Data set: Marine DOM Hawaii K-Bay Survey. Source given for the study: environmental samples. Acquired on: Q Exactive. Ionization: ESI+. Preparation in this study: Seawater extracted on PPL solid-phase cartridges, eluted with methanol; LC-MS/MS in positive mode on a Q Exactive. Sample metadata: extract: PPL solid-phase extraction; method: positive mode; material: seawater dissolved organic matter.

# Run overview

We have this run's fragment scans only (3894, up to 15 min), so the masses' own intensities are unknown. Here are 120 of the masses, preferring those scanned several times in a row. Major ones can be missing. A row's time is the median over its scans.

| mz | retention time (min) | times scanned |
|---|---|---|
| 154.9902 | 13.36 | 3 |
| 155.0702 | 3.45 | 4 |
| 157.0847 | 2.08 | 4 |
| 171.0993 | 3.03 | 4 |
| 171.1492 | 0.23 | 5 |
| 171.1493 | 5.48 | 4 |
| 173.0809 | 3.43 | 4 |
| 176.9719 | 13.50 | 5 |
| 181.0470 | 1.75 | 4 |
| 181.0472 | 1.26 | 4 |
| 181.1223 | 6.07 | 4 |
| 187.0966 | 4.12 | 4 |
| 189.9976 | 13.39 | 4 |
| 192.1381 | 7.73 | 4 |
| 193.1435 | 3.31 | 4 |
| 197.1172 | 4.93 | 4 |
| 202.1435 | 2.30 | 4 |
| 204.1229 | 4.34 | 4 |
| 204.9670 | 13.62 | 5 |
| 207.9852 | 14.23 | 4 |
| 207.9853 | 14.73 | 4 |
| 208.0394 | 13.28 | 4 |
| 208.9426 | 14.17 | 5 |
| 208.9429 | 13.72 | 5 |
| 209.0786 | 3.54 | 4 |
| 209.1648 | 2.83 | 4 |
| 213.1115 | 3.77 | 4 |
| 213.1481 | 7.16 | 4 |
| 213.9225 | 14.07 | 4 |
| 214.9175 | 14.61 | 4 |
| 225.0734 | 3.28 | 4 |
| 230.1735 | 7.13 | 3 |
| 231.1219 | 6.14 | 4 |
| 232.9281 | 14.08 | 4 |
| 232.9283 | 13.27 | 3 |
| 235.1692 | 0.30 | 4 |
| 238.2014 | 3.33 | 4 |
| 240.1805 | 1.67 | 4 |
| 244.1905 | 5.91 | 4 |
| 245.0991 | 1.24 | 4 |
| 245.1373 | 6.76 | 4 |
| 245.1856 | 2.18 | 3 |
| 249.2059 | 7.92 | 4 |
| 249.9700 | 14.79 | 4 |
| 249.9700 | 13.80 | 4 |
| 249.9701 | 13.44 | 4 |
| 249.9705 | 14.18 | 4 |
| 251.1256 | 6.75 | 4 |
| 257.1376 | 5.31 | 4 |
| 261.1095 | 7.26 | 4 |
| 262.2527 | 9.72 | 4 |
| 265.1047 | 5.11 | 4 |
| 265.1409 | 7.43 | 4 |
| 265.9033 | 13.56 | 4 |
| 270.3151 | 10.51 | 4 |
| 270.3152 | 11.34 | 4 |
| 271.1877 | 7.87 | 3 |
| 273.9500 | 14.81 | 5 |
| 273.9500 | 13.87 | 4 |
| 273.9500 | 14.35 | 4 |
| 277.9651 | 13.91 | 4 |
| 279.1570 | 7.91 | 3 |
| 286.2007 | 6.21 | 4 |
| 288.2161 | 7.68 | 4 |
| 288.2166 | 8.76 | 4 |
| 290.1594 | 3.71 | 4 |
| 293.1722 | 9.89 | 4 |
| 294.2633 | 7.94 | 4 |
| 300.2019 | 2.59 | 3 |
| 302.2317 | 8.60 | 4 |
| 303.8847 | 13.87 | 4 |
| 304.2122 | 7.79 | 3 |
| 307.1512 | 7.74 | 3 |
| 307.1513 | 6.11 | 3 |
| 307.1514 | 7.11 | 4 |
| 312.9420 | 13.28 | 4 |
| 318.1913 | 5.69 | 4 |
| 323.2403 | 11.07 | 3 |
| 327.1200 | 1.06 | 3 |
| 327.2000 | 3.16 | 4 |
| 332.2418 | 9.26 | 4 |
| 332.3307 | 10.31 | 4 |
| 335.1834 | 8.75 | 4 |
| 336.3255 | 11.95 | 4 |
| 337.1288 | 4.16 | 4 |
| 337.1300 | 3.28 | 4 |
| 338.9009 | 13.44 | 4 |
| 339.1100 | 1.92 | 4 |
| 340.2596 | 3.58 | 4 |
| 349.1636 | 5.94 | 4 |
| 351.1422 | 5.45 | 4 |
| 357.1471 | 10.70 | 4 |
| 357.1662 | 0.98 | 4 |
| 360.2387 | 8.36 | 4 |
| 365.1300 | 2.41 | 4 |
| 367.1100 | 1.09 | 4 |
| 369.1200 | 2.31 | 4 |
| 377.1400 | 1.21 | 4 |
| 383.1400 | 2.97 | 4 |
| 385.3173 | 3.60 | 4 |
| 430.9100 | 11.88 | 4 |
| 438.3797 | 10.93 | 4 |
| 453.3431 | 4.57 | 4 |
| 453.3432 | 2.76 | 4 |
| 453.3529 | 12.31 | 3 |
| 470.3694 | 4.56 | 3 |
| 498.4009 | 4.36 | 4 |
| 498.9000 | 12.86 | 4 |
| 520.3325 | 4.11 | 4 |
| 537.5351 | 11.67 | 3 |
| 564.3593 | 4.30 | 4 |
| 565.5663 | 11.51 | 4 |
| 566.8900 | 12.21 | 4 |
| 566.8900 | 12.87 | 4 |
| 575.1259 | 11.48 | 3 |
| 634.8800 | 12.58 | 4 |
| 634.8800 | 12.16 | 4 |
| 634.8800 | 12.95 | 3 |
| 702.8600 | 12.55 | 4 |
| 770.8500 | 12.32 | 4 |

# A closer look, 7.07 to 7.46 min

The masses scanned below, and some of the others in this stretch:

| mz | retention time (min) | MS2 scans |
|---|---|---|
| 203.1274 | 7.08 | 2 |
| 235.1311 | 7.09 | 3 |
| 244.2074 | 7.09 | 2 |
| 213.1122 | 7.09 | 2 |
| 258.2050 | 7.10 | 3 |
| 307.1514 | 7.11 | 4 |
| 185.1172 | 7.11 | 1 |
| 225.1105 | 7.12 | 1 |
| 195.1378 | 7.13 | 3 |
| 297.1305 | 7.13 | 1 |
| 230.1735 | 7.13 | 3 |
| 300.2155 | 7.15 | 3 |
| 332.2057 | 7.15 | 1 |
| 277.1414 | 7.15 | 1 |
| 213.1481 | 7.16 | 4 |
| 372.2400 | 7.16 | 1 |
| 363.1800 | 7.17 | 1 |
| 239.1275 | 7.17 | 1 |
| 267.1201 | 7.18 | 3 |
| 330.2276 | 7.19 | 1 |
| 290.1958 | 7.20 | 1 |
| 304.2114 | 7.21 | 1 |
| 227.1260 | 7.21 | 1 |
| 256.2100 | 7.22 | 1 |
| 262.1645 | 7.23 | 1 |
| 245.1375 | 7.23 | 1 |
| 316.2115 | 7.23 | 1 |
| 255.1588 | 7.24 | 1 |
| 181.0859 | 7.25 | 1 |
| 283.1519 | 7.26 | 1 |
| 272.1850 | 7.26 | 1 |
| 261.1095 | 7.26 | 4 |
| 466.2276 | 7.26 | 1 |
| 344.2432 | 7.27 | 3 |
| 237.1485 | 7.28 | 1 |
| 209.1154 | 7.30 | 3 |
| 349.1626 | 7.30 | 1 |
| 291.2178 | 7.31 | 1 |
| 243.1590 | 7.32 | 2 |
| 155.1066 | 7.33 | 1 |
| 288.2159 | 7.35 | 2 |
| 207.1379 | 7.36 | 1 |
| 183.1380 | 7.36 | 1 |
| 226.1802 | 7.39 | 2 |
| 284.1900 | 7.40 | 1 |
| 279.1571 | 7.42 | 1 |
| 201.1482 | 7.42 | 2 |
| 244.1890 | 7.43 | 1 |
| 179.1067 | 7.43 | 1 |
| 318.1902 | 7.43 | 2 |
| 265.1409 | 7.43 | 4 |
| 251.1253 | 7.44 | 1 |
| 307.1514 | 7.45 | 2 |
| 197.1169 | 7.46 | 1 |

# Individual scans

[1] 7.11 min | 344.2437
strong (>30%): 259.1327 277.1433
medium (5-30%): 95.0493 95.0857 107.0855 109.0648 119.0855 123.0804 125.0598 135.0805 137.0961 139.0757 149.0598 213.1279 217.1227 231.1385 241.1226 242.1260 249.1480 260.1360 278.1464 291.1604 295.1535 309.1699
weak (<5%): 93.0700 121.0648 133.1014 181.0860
Small ions: 119.0855 C9H11+, 107.0855 C8H11+, 95.0857 C7H11+.

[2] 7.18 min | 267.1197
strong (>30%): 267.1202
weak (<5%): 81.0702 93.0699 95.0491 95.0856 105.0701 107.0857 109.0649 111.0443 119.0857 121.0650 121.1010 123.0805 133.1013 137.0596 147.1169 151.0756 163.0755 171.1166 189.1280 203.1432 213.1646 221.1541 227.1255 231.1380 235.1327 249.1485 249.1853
C12H20NaO5+; most likely C12H20O5 as [M+Na]+. No structure assigned. A better scan would help confirm this.
Assigned peaks:
  81.0702 = C6H9+
  93.0699 = C7H9+
  95.0491 = C6H7O+
  95.0856 = C7H11+
  105.0701 = C8H9+
  107.0857 = C8H11+
  109.0649 = C7H9O+
  111.0443 = C6H7O2+
  119.0857 = C9H11+
  121.0650 = C8H9O+
  121.1010 = C9H13+
  123.0805 = C8H11O+
  133.1013 = C10H13+
  137.0596 = C8H9O2+
  147.1169 = C11H15+
  151.0756 = C9H11O2+
  163.0755 = C10H11O2+
  267.1202 = C12H20NaO5+ (precursor)

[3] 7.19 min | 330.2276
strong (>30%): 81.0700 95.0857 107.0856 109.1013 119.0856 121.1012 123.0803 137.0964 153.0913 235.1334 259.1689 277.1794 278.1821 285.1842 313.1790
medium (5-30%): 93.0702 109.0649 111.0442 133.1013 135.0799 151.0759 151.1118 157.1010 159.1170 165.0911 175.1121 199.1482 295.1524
C17H32NO5+; most likely C17H28O5 as [M+NH4]+. No structure assigned.
Assigned peaks:
  81.0700 = C6H9+
  93.0702 = C7H9+
  95.0857 = C7H11+
  107.0856 = C8H11+
  109.0649 = C7H9O+
  109.1013 = C8H13+
  111.0442 = C6H7O2+
  119.0856 = C9H11+
  121.1012 = C9H13+
  123.0803 = C8H11O+
  133.1013 = C10H13+
  135.0799 = C9H11O+
  137.0964 = C9H13O+
  151.0759 = C9H11O2+
  151.1118 = C10H15O+
  153.0913 = C9H13O2+
  157.1010 = C12H13+
  159.1170 = C12H15+
  165.0911 = C10H13O2+
  175.1121 = C12H15O+
  199.1482 = C15H19+
  235.1334 = C14H19O3+
  259.1689 = C17H23O2+
  277.1794 = C17H25O3+ loss of 2 H2O + NH3

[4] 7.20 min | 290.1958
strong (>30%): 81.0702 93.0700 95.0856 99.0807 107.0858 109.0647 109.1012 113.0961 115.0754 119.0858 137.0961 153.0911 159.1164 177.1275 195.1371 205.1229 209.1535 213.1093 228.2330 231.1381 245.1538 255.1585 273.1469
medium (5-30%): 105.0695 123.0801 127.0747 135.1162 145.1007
Tentative composition C14H28NO5+.
Assigned peaks:
  81.0702 = C6H9+
  93.0700 = C7H9+
  95.0856 = C7H11+
  99.0807 = C6H11O+
  105.0695 = C8H9+
  107.0858 = C8H11+
  109.0647 = C7H9O+
  109.1012 = C8H13+
  113.0961 = C7H13O+
  115.0754 = C6H11O2+
  119.0858 = C9H11+
  123.0801 = C8H11O+
  127.0747 = C7H11O2+
  135.1162 = C10H15+
  137.0961 = C9H13O+
  145.1007 = C11H13+
  153.0911 = C9H13O2+
  159.1164 = C12H15+
  177.1275 = C12H17O+
  195.1371 = C12H19O2+
  205.1229 = C13H17O2+
  209.1535 = C13H21O2+
  255.1585 = C14H23O4+ loss of H2O + NH3

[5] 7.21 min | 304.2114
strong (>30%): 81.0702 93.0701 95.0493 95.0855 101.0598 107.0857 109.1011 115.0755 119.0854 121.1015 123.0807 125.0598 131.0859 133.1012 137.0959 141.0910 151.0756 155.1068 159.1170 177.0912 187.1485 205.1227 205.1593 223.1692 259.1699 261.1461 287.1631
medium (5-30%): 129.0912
Small ions: 159.1170 C12H15+, 131.0859 C10H11+, 121.1015 C9H13+, 115.0755 C6H11O2+, 109.1011 C8H13+, 107.0857 C8H11+, 95.0855 C7H11+, 93.0701 C7H9+, 81.0702 C6H9+.

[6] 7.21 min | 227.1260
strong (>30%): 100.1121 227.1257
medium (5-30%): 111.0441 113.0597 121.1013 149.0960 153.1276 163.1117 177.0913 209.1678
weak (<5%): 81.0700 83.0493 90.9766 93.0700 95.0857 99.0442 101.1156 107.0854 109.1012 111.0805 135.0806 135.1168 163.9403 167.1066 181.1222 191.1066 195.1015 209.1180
Tentative composition C10H20NaO4+. This spectrum alone may not be enough to confirm it.

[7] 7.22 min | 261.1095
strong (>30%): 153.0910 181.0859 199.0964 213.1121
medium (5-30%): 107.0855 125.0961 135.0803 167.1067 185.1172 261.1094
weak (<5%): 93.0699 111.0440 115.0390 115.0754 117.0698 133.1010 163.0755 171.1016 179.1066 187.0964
Tentative composition C13H18NaO4+. Another ion of the same compound would help confirm this.
Assigned peaks:
  93.0699 = C7H9+
  107.0855 = C8H11+
  115.0754 = C6H11O2+
  125.0961 = C8H13O+
  135.0803 = C9H11O+
  153.0910 = C9H13O2+
  167.1067 = C10H15O2+ loss of C3H3NaO2
  181.0859 = C10H13O3+ loss of C3H5NaO
  185.1172 = C10H17O3+ loss of C3HNaO
  187.0964 = C9H15O4+ loss of C4H3Na
  199.0964 = C10H15O4+ loss of C3H3Na
  213.1121 = C11H17O4+ loss of C2HNa
  261.1094 = C13H18NaO4+ (precursor)

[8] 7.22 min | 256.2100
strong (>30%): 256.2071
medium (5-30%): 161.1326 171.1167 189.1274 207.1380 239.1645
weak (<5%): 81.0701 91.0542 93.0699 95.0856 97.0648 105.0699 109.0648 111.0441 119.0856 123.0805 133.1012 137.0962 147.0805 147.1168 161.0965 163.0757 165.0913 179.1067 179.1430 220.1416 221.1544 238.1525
Small ions: 95.0856 C7H11+, 81.0701 C6H9+.

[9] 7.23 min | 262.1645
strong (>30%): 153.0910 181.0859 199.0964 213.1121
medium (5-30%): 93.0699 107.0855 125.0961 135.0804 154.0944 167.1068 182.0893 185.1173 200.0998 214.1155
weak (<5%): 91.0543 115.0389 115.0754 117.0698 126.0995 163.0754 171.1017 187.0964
C12H24NO5+; most likely C12H20O5 as [M+NH4]+. No structure assigned.
Ranked candidates for C12H20O5 [M+NH4]+:
  dimethyl 4-oxodecanedioate, COC(=O)CCCCCC(=O)CCC(=O)OC: 0.42
  dimethyl 5-oxodecanedioate, COC(=O)CCCCC(=O)CCCC(=O)OC: 0.04
  something else: 0.54
Assigned peaks:
  93.0699 = C7H9+
  107.0855 = C8H11+
  125.0961 = C8H13O+
  135.0804 = C9H11O+
  153.0910 = C9H13O2+
  167.1068 = C10H15O2+
  181.0859 = C10H13O3+
  185.1173 = C10H17O3+ loss of C2H7NO2
  199.0964 = C10H15O4+
  213.1121 = C11H17O4+

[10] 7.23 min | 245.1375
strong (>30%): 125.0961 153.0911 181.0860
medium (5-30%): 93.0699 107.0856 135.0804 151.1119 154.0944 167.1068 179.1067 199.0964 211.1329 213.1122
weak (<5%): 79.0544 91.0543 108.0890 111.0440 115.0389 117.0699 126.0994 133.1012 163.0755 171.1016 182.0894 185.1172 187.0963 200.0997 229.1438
C12H21O5+; most likely C12H20O5 as [M+H]+. No structure assigned.
Assigned peaks:
  93.0699 = C7H9+
  107.0856 = C8H11+
  125.0961 = C8H13O+
  135.0804 = C9H11O+
  151.1119 = C10H15O+ loss of C2H6O4
  153.0911 = C9H13O2+ loss of C3H8O3
  167.1068 = C10H15O2+ loss of C2H6O3
  171.1016 = C9H15O3+ loss of C3H6O2
  179.1067 = C11H15O2+
  181.0860 = C10H13O3+
  199.0964 = C10H15O4+ loss of C2H6O
  213.1122 = C11H17O4+ loss of CH4O

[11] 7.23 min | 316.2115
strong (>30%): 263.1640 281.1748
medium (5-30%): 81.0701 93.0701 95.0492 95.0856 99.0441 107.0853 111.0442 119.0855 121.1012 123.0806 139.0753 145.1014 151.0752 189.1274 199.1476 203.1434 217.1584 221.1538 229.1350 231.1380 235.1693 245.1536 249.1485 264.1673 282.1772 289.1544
C16H30NO5+; most likely C16H26O5 as [M+NH4]+. No structure assigned.
Assigned peaks:
  81.0701 = C6H9+
  93.0701 = C7H9+
  95.0492 = C6H7O+
  95.0856 = C7H11+
  99.0441 = C5H7O2+
  107.0853 = C8H11+
  111.0442 = C6H7O2+
  119.0855 = C9H11+
  121.1012 = C9H13+
  123.0806 = C8H11O+
  139.0753 = C8H11O2+
  145.1014 = C11H13+
  151.0752 = C9H11O2+
  189.1274 = C13H17O+
  199.1476 = C15H19+
  203.1434 = C14H19O+
  217.1584 = C15H21O+
  221.1538 = C14H21O2+
  231.1380 = C15H19O2+
  235.1693 = C15H23O2+
  245.1536 = C16H21O2+
  249.1485 = C15H21O3+
  263.1640 = C16H23O3+ loss of 2 H2O + NH3
  281.1748 = C16H25O4+ loss of H2O + NH3

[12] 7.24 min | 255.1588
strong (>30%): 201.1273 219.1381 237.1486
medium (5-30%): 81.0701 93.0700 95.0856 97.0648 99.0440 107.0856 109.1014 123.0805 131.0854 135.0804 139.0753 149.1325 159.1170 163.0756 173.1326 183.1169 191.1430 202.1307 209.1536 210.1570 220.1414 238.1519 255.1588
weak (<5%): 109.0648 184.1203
Composition C14H23O4+; not identified further.
Assigned peaks:
  81.0701 = C6H9+
  93.0700 = C7H9+
  95.0856 = C7H11+
  97.0648 = C6H9O+
  99.0440 = C5H7O2+
  107.0856 = C8H11+
  109.0648 = C7H9O+
  109.1014 = C8H13+
  123.0805 = C8H11O+
  131.0854 = C10H11+
  135.0804 = C9H11O+
  139.0753 = C8H11O2+
  149.1325 = C11H17+
  159.1170 = C12H15+
  173.1326 = C13H17+
  183.1169 = C14H15+
  191.1430 = C13H19O+ loss of CH2O2 + H2O
  201.1273 = C14H17O+ loss of 3 H2O
  209.1536 = C13H21O2+ loss of CH2O2
  219.1381 = C14H19O2+ loss of 2 H2O
  237.1486 = C14H21O3+ loss of H2O
  255.1588 = C14H23O4+ (precursor)

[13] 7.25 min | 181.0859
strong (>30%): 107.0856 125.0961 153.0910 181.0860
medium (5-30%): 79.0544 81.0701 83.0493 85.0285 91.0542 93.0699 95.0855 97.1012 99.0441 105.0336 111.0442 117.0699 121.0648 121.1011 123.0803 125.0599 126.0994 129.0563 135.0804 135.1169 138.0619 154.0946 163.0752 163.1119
Composition C10H13O3+; not identified further.
Assigned peaks:
  79.0544 = C6H7+
  81.0701 = C6H9+
  83.0493 = C5H7O+ loss of C5H6O2
  85.0285 = C4H5O2+ loss of C6H8O
  91.0542 = C7H7+ loss of C3H6O3
  93.0699 = C7H9+ loss of C3H4O3
  95.0855 = C7H11+ loss of C3H2O3
  97.1012 = C7H13+ loss of C3O3
  99.0441 = C5H7O2+ loss of C5H6O
  105.0336 = C7H5O+ loss of C3H8O2
  107.0856 = C8H11+ loss of C2H2O3
  111.0442 = C6H7O2+ loss of C4H6O
  117.0699 = C9H9+ loss of CH2O2 + H2O
  121.0648 = C8H9O+ loss of C2H4O2
  123.0803 = C8H11O+ loss of C2H2O2
  125.0599 = C7H9O2+ loss of C3H4O
  125.0961 = C8H13O+ loss of C2O2
  135.0804 = C9H11O+ loss of CH2O2
  153.0910 = C9H13O2+ loss of CO
  163.0752 = C10H11O2+ loss of H2O
  181.0860 = C10H13O3+ (precursor)

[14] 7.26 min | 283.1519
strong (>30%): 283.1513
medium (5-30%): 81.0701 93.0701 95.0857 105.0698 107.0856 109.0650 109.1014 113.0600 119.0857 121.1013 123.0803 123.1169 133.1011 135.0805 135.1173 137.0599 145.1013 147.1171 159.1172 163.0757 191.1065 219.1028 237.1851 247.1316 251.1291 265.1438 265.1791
Mass differences fit 2 H2O to 247.1316. Small ions: 159.1172 C12H15+, 147.1171 C11H15+, 145.1013 C11H13+, 133.1011 C10H13+, 123.1169 C9H15+, 121.1013 C9H13+, 119.0857 C9H11+, 113.0600 C6H9O2+, 109.1014 C8H13+, 107.0856 C8H11+, 105.0698 C8H9+, 95.0857 C7H11+, 93.0701 C7H9+, 81.0701 C6H9+.

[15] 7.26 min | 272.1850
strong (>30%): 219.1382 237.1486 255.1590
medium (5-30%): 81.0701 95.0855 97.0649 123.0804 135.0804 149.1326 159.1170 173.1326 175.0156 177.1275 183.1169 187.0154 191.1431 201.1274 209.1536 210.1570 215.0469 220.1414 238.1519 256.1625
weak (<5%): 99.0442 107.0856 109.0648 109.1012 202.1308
C14H26NO4+; most likely C14H22O4 as [M+NH4]+. No structure assigned.
Assigned peaks:
  81.0701 = C6H9+
  95.0855 = C7H11+
  97.0649 = C6H9O+
  99.0442 = C5H7O2+
  107.0856 = C8H11+
  109.1012 = C8H13+
  123.0804 = C8H11O+
  135.0804 = C9H11O+
  149.1326 = C11H17+
  159.1170 = C12H15+
  173.1326 = C13H17+
  177.1275 = C12H17O+
  183.1169 = C14H15+
  191.1431 = C13H19O+
  201.1274 = C14H17O+
  209.1536 = C13H21O2+ loss of CH5NO2
  219.1382 = C14H19O2+ loss of 2 H2O + NH3
  237.1486 = C14H21O3+ loss of H2O + NH3
  255.1590 = C14H23O4+ loss of NH3

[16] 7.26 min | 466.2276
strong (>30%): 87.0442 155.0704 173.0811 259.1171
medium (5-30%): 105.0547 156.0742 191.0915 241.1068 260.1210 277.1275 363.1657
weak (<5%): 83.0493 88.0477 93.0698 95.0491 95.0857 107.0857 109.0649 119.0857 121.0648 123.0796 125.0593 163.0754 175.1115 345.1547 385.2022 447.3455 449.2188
[M+NH4]+ of C20H32O11, probably CC(O)CC(=O)OC(C)CC(=O)OC(C)CC(=O)OC(C)CC(=O)OC(C)CC(=O)O. Likely class: Carboxylic acids and derivatives.
Ranked candidates for C20H32O11 [M+NH4]+:
  CC(O)CC(=O)OC(C)CC(=O)OC(C)CC(=O)OC(C)CC(=O)OC(C)CC(=O)O: 0.72
  something else: 0.28
Assigned peaks:
  87.0442 = C4H7O2+
  95.0491 = C6H7O+
  95.0857 = C7H11+
  105.0547 = C4H9O3+
  109.0649 = C7H9O+
  119.0857 = C9H11+
  155.0704 = C8H11O3+
  163.0754 = C10H11O2+
  173.0811 = C8H13O4+
  175.1115 = C12H15O+
  191.0915 = C8H15O5+
  241.1068 = C12H17O5+
  259.1171 = C12H19O6+
  277.1275 = C12H21O7+
  345.1547 = C16H25O8+
  363.1657 = C16H27O9+

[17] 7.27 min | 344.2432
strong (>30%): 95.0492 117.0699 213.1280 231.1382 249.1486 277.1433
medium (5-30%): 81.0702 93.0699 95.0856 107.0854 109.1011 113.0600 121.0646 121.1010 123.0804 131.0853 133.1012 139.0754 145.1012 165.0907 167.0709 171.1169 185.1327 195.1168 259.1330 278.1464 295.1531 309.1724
Small ions: 133.1012 C10H13+, 131.0853 C10H11+, 121.1010 C9H13+, 117.0699 C9H9+, 113.0600 C6H9O2+, 109.1011 C8H13+, 107.0854 C8H11+, 95.0856 C7H11+, 93.0699 C7H9+, 81.0702 C6H9+.

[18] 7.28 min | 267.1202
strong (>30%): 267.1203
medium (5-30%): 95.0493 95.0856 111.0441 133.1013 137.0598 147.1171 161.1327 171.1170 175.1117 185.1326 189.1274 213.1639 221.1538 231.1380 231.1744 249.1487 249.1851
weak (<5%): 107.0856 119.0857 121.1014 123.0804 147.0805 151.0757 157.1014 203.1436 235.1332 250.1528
C12H20NaO5+; most likely C12H20O5 as [M+Na]+. No structure assigned.

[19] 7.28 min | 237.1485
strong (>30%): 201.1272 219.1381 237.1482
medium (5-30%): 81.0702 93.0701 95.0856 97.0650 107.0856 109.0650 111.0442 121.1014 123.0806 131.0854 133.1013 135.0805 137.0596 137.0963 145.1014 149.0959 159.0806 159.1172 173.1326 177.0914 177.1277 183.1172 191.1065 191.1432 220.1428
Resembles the [M+H]+ spectrum of Damsin (C=C1C(=O)OC2C1CCC(C)C1CCC(=O)C12C, m/z 249.1485); the precursor differs by -C. (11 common, 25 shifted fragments) Likely C14H20O3, observed as [M+H]+. Treat the relationship as a lead only.
Assigned peaks:
  81.0702 = C6H9+
  93.0701 = C7H9+
  95.0856 = C7H11+
  97.0650 = C6H9O+
  107.0856 = C8H11+
  109.0650 = C7H9O+
  121.1014 = C9H13+
  123.0806 = C8H11O+
  131.0854 = C10H11+
  133.1013 = C10H13+
  135.0805 = C9H11O+
  137.0963 = C9H13O+
  145.1014 = C11H13+ loss of C3H8O3
  149.0959 = C10H13O+ loss of C4H8O2
  159.0806 = C11H11O+
  159.1172 = C12H15+ loss of C2H6O3
  173.1326 = C13H17+ loss of CH2O2 + H2O
  177.0914 = C11H13O2+ loss of C3H8O
  177.1277 = C12H17O+ loss of C2H4O2
  183.1172 = C14H15+ loss of 3 H2O
  191.1065 = C12H15O2+ loss of C2H6O
  191.1432 = C13H19O+ loss of CH2O2
  201.1272 = C14H17O+ loss of 2 H2O
  219.1381 = C14H19O2+ loss of H2O
  237.1482 = C14H21O3+ (precursor)

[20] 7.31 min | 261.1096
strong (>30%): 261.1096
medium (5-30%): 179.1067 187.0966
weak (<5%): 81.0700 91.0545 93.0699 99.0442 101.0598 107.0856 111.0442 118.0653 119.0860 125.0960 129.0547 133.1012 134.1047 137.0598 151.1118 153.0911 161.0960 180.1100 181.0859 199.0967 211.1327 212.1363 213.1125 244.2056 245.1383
C13H18NaO4+; most likely C13H18O4 as [M+Na]+. No structure assigned. Another ion of the same compound would help confirm this.
Assigned peaks:
  81.0700 = C6H9+
  91.0545 = C7H7+
  93.0699 = C7H9+
  99.0442 = C5H7O2+
  101.0598 = C5H9O2+
  107.0856 = C8H11+
  111.0442 = C6H7O2+
  119.0860 = C9H11+
  125.0960 = C8H13O+
  129.0547 = C6H9O3+
  133.1012 = C10H13+
  137.0598 = C8H9O2+
  151.1118 = C10H15O+
  153.0911 = C9H13O2+
  161.0960 = C11H13O+
  179.1067 = C11H15O2+ loss of C2H3NaO2
  181.0859 = C10H13O3+ loss of C3H5NaO
  187.0966 = C9H15O4+ loss of C4H3Na
  199.0967 = C10H15O4+ loss of C3H3Na
  213.1125 = C11H17O4+ loss of C2HNa
  261.1096 = C13H18NaO4+ (precursor)

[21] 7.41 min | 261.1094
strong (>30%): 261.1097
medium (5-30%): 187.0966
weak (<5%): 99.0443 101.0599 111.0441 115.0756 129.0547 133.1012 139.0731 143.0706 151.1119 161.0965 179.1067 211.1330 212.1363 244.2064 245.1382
Tentative composition C13H18NaO4+.
Assigned peaks:
  99.0443 = C5H7O2+
  101.0599 = C5H9O2+
  111.0441 = C6H7O2+
  115.0756 = C6H11O2+
  129.0547 = C6H9O3+
  133.1012 = C10H13+
  139.0731 = C6H12NaO2+
  143.0706 = C7H11O3+
  151.1119 = C10H15O+
  161.0965 = C11H13O+
  179.1067 = C11H15O2+ loss of C2H3NaO2
  187.0966 = C9H15O4+ loss of C4H3Na
  261.1097 = C13H18NaO4+ (precursor)

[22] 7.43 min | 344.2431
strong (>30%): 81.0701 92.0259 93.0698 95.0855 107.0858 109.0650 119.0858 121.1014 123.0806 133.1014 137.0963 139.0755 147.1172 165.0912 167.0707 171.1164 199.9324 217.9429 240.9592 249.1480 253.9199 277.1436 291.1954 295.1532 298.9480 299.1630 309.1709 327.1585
Tentative composition C18H34NO5+.
Assigned peaks:
  81.0701 = C6H9+
  92.0259 = C6H4O+•
  93.0698 = C7H9+
  95.0855 = C7H11+
  107.0858 = C8H11+
  109.0650 = C7H9O+
  119.0858 = C9H11+
  121.1014 = C9H13+
  123.0806 = C8H11O+
  133.1014 = C10H13+
  137.0963 = C9H13O+
  139.0755 = C8H11O2+
  147.1172 = C11H15+
  165.0912 = C10H13O2+
  167.0707 = C9H11O3+
  171.1164 = C13H15+
  249.1480 = C15H21O3+
  291.1954 = C18H27O3+ loss of 2 H2O + NH3

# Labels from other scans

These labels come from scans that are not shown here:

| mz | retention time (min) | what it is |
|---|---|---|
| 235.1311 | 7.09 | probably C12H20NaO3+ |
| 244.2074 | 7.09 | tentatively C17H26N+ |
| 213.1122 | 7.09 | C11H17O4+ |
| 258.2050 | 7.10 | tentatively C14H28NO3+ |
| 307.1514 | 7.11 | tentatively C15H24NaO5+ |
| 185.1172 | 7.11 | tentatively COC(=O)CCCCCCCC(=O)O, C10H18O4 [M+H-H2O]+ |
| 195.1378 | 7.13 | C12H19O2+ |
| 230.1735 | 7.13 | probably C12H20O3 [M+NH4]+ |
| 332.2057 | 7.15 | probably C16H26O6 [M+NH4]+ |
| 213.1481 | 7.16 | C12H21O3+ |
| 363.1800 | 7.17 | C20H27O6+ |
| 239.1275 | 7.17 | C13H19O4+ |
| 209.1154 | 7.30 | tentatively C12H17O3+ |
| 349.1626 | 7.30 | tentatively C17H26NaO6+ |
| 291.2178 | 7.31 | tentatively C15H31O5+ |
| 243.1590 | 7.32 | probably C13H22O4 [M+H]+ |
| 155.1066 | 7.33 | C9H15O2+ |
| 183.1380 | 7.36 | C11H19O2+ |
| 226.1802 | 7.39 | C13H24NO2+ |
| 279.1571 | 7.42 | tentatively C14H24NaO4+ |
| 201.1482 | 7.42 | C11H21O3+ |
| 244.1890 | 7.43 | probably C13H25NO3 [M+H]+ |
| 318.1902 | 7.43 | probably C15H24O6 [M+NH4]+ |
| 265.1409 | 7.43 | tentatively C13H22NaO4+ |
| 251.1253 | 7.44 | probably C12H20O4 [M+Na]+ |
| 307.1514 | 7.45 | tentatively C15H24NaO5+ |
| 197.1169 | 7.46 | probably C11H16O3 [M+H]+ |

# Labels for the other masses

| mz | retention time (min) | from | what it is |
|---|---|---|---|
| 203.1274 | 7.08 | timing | probably [M+H]+ of the molecule that gives 185.1172 (tentatively COC(=O)CCCCCCCC(=O)O) |
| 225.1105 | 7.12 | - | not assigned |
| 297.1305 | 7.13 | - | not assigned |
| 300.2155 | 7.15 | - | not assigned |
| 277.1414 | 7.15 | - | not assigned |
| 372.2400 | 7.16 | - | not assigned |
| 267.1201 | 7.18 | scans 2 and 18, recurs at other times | probably C12H20O5 [M+Na]+ (perhaps background, or a peak's tail) |
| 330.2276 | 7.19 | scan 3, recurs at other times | probably C17H28O5 [M+NH4]+ (perhaps background, or a peak's tail) |
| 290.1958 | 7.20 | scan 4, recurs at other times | tentatively C14H28NO5+ (perhaps background, or a peak's tail) |
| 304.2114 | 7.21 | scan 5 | not assigned |
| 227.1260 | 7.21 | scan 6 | tentatively C10H20NaO4+ |
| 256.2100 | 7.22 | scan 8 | not assigned |
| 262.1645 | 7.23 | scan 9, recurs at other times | probably C12H20O5 [M+NH4]+ (perhaps background, or a peak's tail) |
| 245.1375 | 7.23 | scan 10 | probably C12H20O5 [M+H]+ |
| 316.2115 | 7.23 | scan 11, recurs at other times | probably C16H26O5 [M+NH4]+ (perhaps background, or a peak's tail) |
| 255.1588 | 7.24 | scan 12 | C14H23O4+ |
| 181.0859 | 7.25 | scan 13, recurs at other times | C10H13O3+ (perhaps background, or a peak's tail) |
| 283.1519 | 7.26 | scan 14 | not assigned |
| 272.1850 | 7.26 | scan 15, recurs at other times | probably C14H22O4 [M+NH4]+ (perhaps background, or a peak's tail) |
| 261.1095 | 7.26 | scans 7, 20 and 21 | probably C13H18O4 [M+Na]+ |
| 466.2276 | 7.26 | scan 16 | likely CC(O)CC(=O)OC(C)CC(=O)OC(C)CC(=O)OC(C)CC(=O)OC(C)CC(=O)O, C20H32O11 [M+NH4]+ |
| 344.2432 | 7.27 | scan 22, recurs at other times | tentatively C18H34NO5+ (perhaps background, or a peak's tail) |
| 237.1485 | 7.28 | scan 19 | probably C14H20O3 [M+H]+ |
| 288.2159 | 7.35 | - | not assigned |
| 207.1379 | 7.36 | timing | probably [M+H-2H2O]+ of the molecule that gives 243.1590 (C13H22O4) |
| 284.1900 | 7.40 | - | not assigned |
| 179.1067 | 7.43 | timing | probably [M+H-H2O]+ of the molecule that gives 197.1169 (C11H16O3) |

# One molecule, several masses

- At 7.11 min, 2 masses probably come from one molecule, tentatively COC(=O)CCCCCCCC(=O)O (C10H18O4): 185.1172 [M+H-H2O]+ and 203.1274 [M+H]+.
- At 7.32 min, 2 masses probably come from one molecule, C13H22O4: 243.1590 [M+H]+ and 207.1379 [M+H-2H2O]+.
- At 7.46 min, 2 masses probably come from one molecule, C11H16O3: 197.1169 [M+H]+ and 179.1067 [M+H-H2O]+.